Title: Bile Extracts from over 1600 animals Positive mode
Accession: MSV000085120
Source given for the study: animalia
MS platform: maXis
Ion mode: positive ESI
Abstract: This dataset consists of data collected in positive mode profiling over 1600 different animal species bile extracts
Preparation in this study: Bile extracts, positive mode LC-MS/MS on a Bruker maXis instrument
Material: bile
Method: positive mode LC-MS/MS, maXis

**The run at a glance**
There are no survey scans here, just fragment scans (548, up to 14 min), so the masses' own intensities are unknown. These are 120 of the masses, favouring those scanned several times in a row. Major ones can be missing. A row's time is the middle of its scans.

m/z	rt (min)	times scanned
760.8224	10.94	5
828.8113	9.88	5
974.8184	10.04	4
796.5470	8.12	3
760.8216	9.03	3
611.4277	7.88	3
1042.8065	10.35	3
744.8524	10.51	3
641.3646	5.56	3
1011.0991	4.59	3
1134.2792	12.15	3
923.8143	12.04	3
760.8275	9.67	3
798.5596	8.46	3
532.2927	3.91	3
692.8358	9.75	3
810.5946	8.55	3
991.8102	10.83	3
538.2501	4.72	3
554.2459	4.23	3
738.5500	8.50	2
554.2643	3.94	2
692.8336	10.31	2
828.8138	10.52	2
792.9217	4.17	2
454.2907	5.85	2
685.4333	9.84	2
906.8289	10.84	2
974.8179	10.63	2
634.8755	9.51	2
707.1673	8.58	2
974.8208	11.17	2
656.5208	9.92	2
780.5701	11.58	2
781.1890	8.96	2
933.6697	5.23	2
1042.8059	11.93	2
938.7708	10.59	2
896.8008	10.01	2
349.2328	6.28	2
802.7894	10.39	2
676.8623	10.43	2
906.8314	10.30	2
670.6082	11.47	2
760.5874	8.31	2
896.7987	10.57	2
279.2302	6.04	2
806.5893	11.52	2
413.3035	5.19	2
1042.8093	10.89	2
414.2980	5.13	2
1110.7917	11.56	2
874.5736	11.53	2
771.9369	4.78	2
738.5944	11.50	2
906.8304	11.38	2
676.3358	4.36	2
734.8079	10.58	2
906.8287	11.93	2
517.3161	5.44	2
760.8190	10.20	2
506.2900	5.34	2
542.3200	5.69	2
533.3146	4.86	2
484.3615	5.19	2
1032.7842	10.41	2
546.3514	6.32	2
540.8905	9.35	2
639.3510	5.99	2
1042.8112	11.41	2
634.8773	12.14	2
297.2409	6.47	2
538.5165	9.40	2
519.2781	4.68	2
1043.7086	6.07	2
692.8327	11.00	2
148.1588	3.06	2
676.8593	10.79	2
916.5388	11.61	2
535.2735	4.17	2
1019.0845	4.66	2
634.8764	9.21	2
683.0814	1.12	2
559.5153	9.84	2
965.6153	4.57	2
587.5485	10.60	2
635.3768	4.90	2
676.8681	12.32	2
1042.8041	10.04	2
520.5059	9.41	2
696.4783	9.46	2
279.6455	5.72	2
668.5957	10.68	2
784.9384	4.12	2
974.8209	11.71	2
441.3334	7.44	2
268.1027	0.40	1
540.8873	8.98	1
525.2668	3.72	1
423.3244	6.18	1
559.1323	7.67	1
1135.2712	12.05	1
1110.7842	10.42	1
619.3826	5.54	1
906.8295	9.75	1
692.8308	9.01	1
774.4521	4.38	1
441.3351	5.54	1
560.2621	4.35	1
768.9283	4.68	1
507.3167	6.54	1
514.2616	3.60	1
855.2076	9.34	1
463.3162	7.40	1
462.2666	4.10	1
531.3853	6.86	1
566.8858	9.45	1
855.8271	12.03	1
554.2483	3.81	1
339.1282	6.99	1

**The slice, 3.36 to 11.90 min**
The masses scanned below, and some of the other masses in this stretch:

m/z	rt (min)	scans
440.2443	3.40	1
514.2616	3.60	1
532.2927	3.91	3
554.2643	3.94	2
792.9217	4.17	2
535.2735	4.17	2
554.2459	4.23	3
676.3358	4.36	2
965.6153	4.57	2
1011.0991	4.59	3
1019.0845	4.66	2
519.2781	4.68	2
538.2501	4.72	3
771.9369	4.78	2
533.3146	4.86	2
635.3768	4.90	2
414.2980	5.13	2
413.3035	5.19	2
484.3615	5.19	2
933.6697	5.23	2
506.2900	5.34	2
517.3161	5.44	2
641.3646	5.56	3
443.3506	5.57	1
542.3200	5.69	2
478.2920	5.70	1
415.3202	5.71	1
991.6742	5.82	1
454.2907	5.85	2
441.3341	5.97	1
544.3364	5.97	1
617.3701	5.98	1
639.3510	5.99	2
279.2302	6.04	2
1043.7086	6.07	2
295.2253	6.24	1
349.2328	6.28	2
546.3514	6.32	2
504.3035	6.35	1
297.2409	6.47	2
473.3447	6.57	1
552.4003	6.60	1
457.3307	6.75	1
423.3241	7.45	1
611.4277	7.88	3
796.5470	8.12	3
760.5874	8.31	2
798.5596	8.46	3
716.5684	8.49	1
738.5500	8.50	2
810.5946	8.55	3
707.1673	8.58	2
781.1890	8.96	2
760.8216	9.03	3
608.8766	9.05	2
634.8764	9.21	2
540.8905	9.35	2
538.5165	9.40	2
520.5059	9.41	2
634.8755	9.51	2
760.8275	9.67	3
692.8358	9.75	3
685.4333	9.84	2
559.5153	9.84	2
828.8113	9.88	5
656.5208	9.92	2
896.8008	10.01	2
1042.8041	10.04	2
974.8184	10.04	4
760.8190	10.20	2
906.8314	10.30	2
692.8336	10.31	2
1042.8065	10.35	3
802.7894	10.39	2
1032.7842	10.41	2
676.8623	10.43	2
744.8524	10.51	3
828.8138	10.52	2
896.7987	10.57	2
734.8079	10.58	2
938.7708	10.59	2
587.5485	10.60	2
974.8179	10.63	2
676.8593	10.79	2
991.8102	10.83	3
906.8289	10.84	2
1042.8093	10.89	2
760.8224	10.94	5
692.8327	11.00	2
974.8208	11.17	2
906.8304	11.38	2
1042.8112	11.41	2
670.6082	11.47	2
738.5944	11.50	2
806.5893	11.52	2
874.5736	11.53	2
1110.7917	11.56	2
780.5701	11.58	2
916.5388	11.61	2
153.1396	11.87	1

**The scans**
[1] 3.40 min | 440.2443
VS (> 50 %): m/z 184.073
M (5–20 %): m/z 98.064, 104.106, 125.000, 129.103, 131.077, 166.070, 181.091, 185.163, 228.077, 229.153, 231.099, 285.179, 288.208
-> Small ions: 129.103 C6H13N2O+, 104.106 C5H14NO+. Commonly read as 104.106 (choline), though other structures fit.

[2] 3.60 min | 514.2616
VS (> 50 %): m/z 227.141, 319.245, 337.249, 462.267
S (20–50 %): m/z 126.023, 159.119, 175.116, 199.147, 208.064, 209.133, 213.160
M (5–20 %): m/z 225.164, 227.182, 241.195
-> No annotation.

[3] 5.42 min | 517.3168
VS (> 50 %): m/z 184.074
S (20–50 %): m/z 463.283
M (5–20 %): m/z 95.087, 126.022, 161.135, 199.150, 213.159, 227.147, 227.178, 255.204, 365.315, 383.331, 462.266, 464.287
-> Unassigned.

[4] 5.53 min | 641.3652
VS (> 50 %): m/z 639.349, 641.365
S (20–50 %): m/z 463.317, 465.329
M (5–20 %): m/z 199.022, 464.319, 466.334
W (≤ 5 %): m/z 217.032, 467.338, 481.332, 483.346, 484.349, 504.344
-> Ion formula C35H54NaO9+; adduct and structure open. This scan alone may not settle the call.

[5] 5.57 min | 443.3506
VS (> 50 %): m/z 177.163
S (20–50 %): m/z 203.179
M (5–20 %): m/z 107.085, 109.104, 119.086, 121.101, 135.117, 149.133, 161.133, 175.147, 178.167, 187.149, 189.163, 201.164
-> Ion C29H47O3+, likely [M+H]+ of C29H46O3; structure open. (p = 0.85). Class: Prenol lipids.
Peak formulas, by exact mass:
- m/z 203.179 C15H23+
- m/z 201.164 C15H21+
- m/z 189.163 C14H21+
- m/z 187.149 C14H19+
- m/z 177.163 C13H21+
- m/z 175.147 C13H19+
- m/z 161.133 C12H17+
- m/z 149.133 C11H17+
- m/z 135.117 C10H15+
- m/z 121.101 C9H13+
- m/z 119.086 C9H11+
- m/z 107.085 C8H11+

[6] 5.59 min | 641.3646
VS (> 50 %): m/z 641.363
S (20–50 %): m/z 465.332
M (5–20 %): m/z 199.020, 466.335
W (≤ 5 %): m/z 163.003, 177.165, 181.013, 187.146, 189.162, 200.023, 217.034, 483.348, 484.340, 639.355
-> Ion C35H54NaO9+, likely [M+Na]+ of C35H54O9; structure open. (p = 0.88).
Candidates for C35H54O9 [M+Na]+, with the chance of each:
- 0.21 CC1(C)CCC2C(=O)CC3(C)C(=CCC4C5(C)CCC(OC6OC(C(=O)O)C(O)C(O)C6O)C(C)(CO)C5CCC43C)C2C1
- 0.14 CC1(C)CCC2(O)C(=O)CC3(C)C(=CCC4C5(C)CCC(OC6OC(C(=O)O)C(O)C(O)C6O)C(C)(C)C5CCC43C)C2C1
- 0.65 something else
Peak formulas, by exact mass:
- m/z 641.363 precursor
- m/z 483.348 C31H47O4+
- m/z 465.332 C29H46NaO3+
- m/z 217.034 C8H9O7+
- m/z 199.020 C6H8NaO6+
- m/z 189.162 C14H21+
- m/z 181.013 C8H5O5+

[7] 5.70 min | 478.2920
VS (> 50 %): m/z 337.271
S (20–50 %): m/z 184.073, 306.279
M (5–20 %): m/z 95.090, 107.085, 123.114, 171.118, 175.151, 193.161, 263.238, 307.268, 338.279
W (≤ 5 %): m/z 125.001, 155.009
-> Ion formula C23H45NO7P+; adduct and structure open. (p = 0.96). Class: Glycerophospholipids.
Peak formulas, by exact mass:
- m/z 338.279 C17H41NO3P+
- m/z 337.271 C21H37O3+
- m/z 306.279 C20H36NO+
- m/z 263.238 C18H31O+
- m/z 184.073 C5H15NO4P+
- m/z 107.085 C8H11+

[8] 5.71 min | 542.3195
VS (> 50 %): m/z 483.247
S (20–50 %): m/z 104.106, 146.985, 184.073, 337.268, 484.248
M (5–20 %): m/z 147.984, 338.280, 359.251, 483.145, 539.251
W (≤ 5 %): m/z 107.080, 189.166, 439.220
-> Ion C26H50NNaO7P+, likely [M+Na]+ of C26H50NO7P; structure open. (p = 0.96).
Peak formulas, by exact mass:
- m/z 483.247 C23H41NaO7P+ (loss of C3H9N)
- m/z 439.220 C21H37NaO6P+
- m/z 337.268 C19H38NaO3+
- m/z 104.106 C5H14NO+

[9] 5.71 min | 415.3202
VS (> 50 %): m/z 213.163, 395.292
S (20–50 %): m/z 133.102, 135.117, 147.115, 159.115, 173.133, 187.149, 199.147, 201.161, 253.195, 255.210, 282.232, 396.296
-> Ion formula C27H43O3+; adduct and structure open. This scan alone may not settle the call. (p = 0.92).
Peak formulas, by exact mass:
- m/z 282.232 C21H30+•
- m/z 255.210 C19H27+
- m/z 253.195 C19H25+
- m/z 213.163 C16H21+
- m/z 199.147 C15H19+
- m/z 187.149 C14H19+
- m/z 173.133 C13H17+
- m/z 135.117 C10H15+
- m/z 133.102 C10H13+

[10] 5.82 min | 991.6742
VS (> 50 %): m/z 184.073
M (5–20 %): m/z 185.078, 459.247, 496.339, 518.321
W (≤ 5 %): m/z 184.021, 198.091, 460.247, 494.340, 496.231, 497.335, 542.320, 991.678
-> Ion formula C48H101N2O14P2+; adduct and structure open. (p = 0.98).
Peak formulas, by exact mass:
- m/z 991.678 precursor
- m/z 184.073 C5H15NO4P+

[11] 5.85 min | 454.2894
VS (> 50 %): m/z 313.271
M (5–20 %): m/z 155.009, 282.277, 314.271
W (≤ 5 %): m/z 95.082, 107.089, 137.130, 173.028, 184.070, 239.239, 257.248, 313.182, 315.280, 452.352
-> Lipid: LPE 16:0 (C21H44NO7P, [M+H]+). Branching and the place of the chain on the backbone are not determined.
Peak formulas, by exact mass:
- m/z 313.271 C19H37O3+
- m/z 282.277 C18H36NO+

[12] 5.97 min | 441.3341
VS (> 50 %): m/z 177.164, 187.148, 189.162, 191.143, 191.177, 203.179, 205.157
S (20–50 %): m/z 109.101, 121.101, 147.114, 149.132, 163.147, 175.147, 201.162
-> Ion formula probably C29H45O3+. (p = 0.71).
Peak formulas, by exact mass:
- m/z 205.157 C14H21O+
- m/z 203.179 C15H23+
- m/z 201.162 C15H21+
- m/z 191.143 C13H19O+
- m/z 189.162 C14H21+
- m/z 187.148 C14H19+
- m/z 177.164 C13H21+
- m/z 175.147 C13H19+
- m/z 163.147 C12H19+
- m/z 149.132 C11H17+
- m/z 121.101 C9H13+
- m/z 109.101 C8H13+

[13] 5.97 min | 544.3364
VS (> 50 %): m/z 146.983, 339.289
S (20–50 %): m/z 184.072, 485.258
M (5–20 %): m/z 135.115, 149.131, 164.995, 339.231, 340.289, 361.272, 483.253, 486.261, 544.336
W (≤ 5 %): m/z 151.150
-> Ion formula C26H52NNaO7P+; adduct and structure open. (p = 1.00).
Peak formulas, by exact mass:
- m/z 544.336 precursor
- m/z 339.289 C21H39O3+
- m/z 339.231 C23H31O2+
- m/z 146.983 C4H4O4P+

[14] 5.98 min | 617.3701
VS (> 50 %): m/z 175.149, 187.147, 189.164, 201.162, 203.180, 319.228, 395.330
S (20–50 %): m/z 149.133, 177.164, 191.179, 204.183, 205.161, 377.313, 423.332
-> Ion formula probably C35H53O9+. (p = 0.54).
Peak formulas, by exact mass:
- m/z 395.330 C28H43O+
- m/z 319.228 C20H31O3+
- m/z 203.180 C15H23+
- m/z 201.162 C15H21+
- m/z 191.179 C14H23+
- m/z 189.164 C14H21+
- m/z 187.147 C14H19+
- m/z 177.164 C13H21+
- m/z 175.149 C13H19+
- m/z 149.133 C11H17+

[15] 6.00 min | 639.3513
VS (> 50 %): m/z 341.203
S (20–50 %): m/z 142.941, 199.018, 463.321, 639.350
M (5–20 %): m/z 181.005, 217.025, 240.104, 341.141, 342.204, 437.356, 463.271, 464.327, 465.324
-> Ion formula probably C35H52NaO9+. This scan alone may not settle the call. Some main peaks are unassigned, so the spectrum may be mixed.

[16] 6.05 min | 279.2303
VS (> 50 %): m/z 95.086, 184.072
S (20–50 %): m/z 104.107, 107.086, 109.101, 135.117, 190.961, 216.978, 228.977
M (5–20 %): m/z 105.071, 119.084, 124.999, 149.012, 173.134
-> Small ions: 109.101 C8H13+.

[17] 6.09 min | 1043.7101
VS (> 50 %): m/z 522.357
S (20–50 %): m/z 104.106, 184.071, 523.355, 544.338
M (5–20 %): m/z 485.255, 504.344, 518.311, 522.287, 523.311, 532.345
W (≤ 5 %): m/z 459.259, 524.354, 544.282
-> Ion formula C52H105N2O14P2+; adduct and structure open. Some main peaks are unassigned, so the spectrum may be mixed.

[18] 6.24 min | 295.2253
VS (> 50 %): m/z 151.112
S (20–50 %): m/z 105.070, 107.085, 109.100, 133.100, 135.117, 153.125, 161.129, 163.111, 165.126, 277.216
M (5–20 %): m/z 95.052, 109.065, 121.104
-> Ion formula C18H31O3+; adduct and structure open. (p = 1.00).
Peak formulas, by exact mass:
- m/z 277.216 C18H29O2+ (loss of H2O)
- m/z 163.111 C11H15O+
- m/z 151.112 C10H15O+
- m/z 135.117 C10H15+
- m/z 133.100 C10H13+
- m/z 109.100 C8H13+
- m/z 109.065 C7H9O+
- m/z 107.085 C8H11+
- m/z 105.070 C8H9+

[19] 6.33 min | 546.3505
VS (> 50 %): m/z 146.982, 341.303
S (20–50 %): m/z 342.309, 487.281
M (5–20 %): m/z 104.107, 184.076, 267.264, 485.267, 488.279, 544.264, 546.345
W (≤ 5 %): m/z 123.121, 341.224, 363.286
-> Probably LPC 18:0, C26H54NO7P, as [M+Na]+. (p = 0.74).
Peak formulas, by exact mass:
- m/z 546.345 precursor
- m/z 487.281 C23H45NaO7P+ (loss of C3H9N)
- m/z 341.303 C21H41O3+
- m/z 184.076 C12H10NO+
- m/z 146.982 C2H5NaO4P+
- m/z 104.107 C5H14NO+

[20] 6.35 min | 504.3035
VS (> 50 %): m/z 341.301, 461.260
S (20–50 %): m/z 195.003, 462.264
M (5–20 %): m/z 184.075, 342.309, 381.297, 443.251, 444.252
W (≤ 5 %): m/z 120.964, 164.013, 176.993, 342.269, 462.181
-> [M+Na]+ of LPE 18:0, C23H48NO7P. (p = 0.91).
Peak formulas, by exact mass:
- m/z 461.260 C21H43NaO7P+ (loss of C2H5N)
- m/z 443.251 C21H41NaO6P+ (loss of C2H7NO)
- m/z 381.297 C21H42NaO4+
- m/z 195.003 C3H9NaO6P+
- m/z 184.075 C12H10NO+

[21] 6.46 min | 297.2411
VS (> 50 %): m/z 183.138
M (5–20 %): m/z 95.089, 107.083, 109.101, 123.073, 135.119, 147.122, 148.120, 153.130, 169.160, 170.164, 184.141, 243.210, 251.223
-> Ion C18H33O3+, likely [M+H]+ of C18H32O3; structure open. (p = 0.77).
Peak formulas, by exact mass:
- m/z 243.210 C18H27+ (loss of 3 H2O)
- m/z 183.138 C11H19O2+
- m/z 109.101 C8H13+

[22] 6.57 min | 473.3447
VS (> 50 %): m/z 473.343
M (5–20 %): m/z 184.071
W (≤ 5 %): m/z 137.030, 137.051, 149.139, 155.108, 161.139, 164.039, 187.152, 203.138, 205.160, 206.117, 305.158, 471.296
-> Small ions: 161.139 C6H17N4O+, 149.139 C5H17N4O+.

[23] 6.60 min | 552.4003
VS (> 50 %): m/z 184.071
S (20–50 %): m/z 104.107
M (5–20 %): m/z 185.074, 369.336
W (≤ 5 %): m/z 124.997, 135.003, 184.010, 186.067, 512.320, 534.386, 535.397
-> Lipid: LPC 20:0 (C28H58NO7P, [M+H]+).
Peak formulas, by exact mass:
- m/z 369.336 C23H45O3+
- m/z 104.107 C5H14NO+

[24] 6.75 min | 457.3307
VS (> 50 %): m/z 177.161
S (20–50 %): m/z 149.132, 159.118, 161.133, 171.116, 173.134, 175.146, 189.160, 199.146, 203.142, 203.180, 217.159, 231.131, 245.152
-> Small ions: 171.116 C13H15+, 161.133 C12H17+, 149.132 C11H17+.

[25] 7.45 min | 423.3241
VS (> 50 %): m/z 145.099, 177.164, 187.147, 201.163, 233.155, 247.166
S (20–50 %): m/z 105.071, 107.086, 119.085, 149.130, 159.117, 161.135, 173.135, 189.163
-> Ion formula C29H43O2+; adduct and structure open. (p = 0.94).
Peak formulas, by exact mass:
- m/z 201.163 C15H21+
- m/z 189.163 C14H21+
- m/z 187.147 C14H19+
- m/z 177.164 C13H21+
- m/z 159.117 C12H15+
- m/z 119.085 C9H11+
- m/z 107.086 C8H11+

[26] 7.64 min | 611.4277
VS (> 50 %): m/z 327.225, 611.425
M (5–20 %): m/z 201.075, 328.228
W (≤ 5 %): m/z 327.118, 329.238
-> Ion formula probably C36H60NaO6+. This scan alone may not settle the call. Some main peaks are unassigned, so the spectrum may be mixed.

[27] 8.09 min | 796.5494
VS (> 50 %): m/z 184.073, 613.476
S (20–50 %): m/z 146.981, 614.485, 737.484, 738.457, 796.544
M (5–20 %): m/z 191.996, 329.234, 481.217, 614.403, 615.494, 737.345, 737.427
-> Ion formula probably C42H80NNaO9P+. This scan alone may not settle the call. (p = 0.59).
Peak formulas, by exact mass:
- m/z 796.544 precursor
- m/z 146.981 C2H5NaO4P+

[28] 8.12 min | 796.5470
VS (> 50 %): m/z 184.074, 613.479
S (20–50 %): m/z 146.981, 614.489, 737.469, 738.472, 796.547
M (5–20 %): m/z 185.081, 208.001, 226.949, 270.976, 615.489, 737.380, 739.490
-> A weak lead: PC 34:2;O, C42H80NO9P, [M+Na]+. (p = 0.61).
Peak formulas, by exact mass:
- m/z 796.547 precursor
- m/z 739.490 C39H73NaO9P+ (loss of C3H7N)
- m/z 738.472 C38H70NNaO9P+ (loss of C4H10)
- m/z 737.469 C39H71NaO9P+ (loss of C3H9N)
- m/z 185.081 C9H13O4+
- m/z 146.981 C2H5NaO4P+

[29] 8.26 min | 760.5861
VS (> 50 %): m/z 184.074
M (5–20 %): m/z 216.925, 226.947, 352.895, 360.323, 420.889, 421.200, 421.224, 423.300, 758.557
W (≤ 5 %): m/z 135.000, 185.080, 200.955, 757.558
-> Lipid: PC 34:1 (C42H82NO8P, [M+H]+). Only the total of carbons and double bonds is known.
Peak formulas, by exact mass:
- m/z 421.200 C19H34O8P+
- m/z 360.323 C24H42NO+

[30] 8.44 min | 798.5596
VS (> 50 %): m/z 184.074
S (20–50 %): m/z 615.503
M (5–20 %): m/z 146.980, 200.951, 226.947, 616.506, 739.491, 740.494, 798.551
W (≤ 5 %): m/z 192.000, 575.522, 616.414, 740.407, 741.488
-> Ion formula probably C44H81NO9P+. This scan alone may not settle the call. (p = 0.70).
Peak formulas, by exact mass:
- m/z 740.494 C41H73O9P+•
- m/z 739.491 C41H72O9P+ (loss of C3H9N)

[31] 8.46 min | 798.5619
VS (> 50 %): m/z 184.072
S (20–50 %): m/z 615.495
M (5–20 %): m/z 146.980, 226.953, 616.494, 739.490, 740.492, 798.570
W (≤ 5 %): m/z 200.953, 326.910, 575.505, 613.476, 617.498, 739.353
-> Ion formula probably C44H81NO9P+. This scan alone may not settle the call. (p = 0.69).
Peak formulas, by exact mass:
- m/z 798.570 precursor
- m/z 739.490 C41H72O9P+ (loss of C3H9N)
- m/z 616.494 C38H66NO5+
- m/z 615.495 C39H67O5+
- m/z 184.072 C5H15NO4P+

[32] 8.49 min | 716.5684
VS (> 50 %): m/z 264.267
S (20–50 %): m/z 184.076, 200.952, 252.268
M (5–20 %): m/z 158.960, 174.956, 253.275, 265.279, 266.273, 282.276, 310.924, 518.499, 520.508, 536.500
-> A weak lead: HexCer 34:1;O3, C40H77NO9, [M+H]+. (p = 0.59).
Peak formulas, by exact mass:
- m/z 536.500 C34H66NO3+
- m/z 520.508 C34H66NO2+
- m/z 264.267 C18H34N+
- m/z 252.268 C17H34N+
- m/z 184.076 C12H10NO+

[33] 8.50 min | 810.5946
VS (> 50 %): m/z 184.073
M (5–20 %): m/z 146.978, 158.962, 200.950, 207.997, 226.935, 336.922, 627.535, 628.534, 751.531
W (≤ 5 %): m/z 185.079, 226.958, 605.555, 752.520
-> Ion formula C44H86NNaO8P+; adduct and structure open. (p = 0.95). Class: Glycerophospholipids.
Peak formulas, by exact mass:
- m/z 752.520 C40H76NNaO8P+ (loss of C4H10)
- m/z 207.997 C3H8NNaO6P+

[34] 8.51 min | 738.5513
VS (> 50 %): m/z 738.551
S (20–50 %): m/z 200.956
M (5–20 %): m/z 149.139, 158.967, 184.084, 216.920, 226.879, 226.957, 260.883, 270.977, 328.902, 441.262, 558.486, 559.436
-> Elutes with scan 32, and together they fit one molecule, C40H77NO9, as [M+H]+ there and [M+Na]+ here. So this ion is probably C40H77NNaO9+.

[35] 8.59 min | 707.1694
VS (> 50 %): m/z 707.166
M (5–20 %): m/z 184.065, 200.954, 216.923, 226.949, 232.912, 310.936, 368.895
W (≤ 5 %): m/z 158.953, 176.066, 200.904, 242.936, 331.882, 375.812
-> Likely siloxane background ion. This scan alone may not settle the call. (p = 0.92)

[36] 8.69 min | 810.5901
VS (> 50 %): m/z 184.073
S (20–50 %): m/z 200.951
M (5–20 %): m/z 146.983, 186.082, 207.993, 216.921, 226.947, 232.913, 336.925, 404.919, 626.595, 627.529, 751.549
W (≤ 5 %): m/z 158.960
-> Ion formula probably C44H86NNaO8P+. This scan alone may not settle the call. (p = 0.74).
Peak formulas, by exact mass:
- m/z 146.983 C4H4O4P+

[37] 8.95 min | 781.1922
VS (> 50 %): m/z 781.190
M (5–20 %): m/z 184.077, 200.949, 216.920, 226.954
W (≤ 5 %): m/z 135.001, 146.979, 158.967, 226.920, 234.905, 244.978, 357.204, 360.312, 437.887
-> Likely siloxane background ion. This scan alone may not settle the call. (p = 0.93)

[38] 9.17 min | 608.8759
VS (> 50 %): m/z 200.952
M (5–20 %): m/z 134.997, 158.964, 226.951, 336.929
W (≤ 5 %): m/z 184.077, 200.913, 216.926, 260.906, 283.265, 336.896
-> Likely inorganic or metal-containing ion. (p = 0.80)

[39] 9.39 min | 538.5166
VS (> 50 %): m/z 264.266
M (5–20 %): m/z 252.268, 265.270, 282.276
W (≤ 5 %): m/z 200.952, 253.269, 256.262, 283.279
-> ceramide; Cer 18:1;O2/16:0; C34H67NO3; [M+H]+. Double-bond positions are not determined.
Peak formulas, by exact mass:
- m/z 282.276 C18H36NO+
- m/z 264.266 C18H34N+
- m/z 252.268 C17H34N+

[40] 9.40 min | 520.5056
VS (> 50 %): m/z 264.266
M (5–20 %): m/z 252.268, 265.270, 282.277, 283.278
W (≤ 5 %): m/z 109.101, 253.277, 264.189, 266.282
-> Elutes with scan 39, and together they fit one molecule, C34H67NO3, as [M+H]+ there and [M+H-H2O]+ here. Level 3: Cer 18:1;O2/16:0 | C34H67NO3 | [M+H-H2O]+.
Peak formulas, by exact mass:
- m/z 282.277 C18H36NO+
- m/z 264.266 C18H34N+
- m/z 252.268 C17H34N+

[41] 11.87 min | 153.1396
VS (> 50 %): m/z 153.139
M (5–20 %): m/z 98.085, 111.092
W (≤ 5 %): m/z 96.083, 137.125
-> Ion formula C9H17N2+; adduct and structure open. (p = 1.00). Class: Azepanes.
Peak formulas, by exact mass:
- m/z 153.139 precursor
- m/z 111.092 C6H11N2+ (loss of C3H6)

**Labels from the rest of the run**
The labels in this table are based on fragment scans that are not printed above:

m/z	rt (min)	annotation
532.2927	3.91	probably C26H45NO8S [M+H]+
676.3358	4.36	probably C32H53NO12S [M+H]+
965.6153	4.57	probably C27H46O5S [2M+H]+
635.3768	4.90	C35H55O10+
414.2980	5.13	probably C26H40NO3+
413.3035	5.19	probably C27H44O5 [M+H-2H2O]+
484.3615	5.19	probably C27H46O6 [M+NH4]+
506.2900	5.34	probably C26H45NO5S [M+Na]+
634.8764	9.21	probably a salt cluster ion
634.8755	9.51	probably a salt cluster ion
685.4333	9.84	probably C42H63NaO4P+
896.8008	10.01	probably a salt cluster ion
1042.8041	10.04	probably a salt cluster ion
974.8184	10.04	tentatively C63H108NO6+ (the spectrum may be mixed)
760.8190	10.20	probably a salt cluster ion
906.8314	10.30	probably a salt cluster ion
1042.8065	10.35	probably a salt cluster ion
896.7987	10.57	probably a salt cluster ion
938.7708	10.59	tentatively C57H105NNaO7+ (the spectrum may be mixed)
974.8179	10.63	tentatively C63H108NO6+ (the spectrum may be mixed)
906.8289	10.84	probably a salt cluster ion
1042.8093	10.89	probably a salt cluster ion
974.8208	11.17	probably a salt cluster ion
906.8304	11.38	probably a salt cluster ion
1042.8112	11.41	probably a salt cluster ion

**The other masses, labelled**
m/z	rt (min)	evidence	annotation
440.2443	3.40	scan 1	unassigned
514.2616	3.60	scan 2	unassigned
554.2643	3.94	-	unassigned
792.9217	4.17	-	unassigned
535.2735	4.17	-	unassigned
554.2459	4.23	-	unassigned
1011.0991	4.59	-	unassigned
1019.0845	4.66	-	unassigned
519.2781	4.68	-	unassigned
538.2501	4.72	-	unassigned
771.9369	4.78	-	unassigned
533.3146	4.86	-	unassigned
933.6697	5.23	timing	probably [2M+H]+ of the molecule that gives 484.3615 (C27H46O6)
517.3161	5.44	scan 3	unassigned
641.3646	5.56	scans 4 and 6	probably C35H54O9 [M+Na]+
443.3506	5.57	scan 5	probably C29H46O3 [M+H]+
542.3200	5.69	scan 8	probably C26H50NO7P [M+Na]+
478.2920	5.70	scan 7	C23H45NO7P+
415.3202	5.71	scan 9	probably C27H43O3+
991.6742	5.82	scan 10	C48H101N2O14P2+
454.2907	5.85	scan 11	LPE 16:0, C21H44NO7P [M+H]+
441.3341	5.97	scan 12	tentatively C29H45O3+
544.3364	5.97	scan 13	C26H52NNaO7P+
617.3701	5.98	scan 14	tentatively C35H53O9+
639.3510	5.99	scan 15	tentatively C35H52NaO9+ (the spectrum may be mixed)
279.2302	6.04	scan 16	unassigned
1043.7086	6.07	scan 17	probably C52H105N2O14P2+ (the spectrum may be mixed)
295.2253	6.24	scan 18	C18H31O3+
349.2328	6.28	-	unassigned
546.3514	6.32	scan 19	likely LPC 18:0, C26H54NO7P [M+Na]+
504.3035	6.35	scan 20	LPE 18:0, C23H48NO7P [M+Na]+
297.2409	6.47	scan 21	probably C18H32O3 [M+H]+
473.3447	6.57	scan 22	unassigned
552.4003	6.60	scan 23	LPC 20:0, C28H58NO7P [M+H]+
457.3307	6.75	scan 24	unassigned
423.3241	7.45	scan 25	C29H43O2+
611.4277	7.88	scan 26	tentatively C36H60NaO6+ (the spectrum may be mixed)
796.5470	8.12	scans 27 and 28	tentatively PC 34:2;O, C42H80NO9P [M+Na]+
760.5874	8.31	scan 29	PC 34:1, C42H82NO8P [M+H]+
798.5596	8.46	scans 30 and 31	tentatively C44H81NO9P+
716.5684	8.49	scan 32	tentatively HexCer 34:1;O3, C40H77NO9 [M+H]+
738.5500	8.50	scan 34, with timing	probably [M+Na]+ of the molecule that gives 716.5684 (tentatively HexCer 34:1;O3)
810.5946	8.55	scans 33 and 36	C44H86NNaO8P+
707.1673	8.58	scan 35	probably a siloxane background ion
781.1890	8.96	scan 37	probably a siloxane background ion
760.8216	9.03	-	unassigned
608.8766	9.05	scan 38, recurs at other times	probably an inorganic or metal-containing ion (perhaps background, or a peak's tail)
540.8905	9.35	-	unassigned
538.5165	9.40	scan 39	Cer 18:1;O2/16:0, C34H67NO3 [M+H]+
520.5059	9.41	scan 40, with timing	probably [M+H-H2O]+ of the molecule that gives 538.5165 (Cer 18:1;O2/16:0)
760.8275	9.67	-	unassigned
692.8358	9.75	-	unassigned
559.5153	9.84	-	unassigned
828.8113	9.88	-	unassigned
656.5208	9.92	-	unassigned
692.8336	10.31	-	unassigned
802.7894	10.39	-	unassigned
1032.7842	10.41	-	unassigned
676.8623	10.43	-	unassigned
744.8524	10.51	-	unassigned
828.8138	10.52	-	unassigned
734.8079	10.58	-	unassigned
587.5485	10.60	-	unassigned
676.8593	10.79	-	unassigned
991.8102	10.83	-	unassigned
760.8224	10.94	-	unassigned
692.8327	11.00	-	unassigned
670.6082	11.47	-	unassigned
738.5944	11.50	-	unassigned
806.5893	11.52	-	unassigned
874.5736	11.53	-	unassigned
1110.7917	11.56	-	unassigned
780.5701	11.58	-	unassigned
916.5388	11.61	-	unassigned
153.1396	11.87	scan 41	C9H17N2+

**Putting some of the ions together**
- At 5.19 min, 2 masses probably come from one molecule, C27H46O6: 484.3615 [M+NH4]+ and 933.6697 [2M+H]+.
- At 8.49 min, 2 masses probably come from one molecule, tentatively HexCer 34:1;O3 (C40H77NO9): 716.5684 [M+H]+ and 738.5500 [M+Na]+.
- At 9.40 min, 2 masses probably come from one molecule, Cer 18:1;O2/16:0 (C34H67NO3): 538.5165 [M+H]+ and 520.5059 [M+H-H2O]+.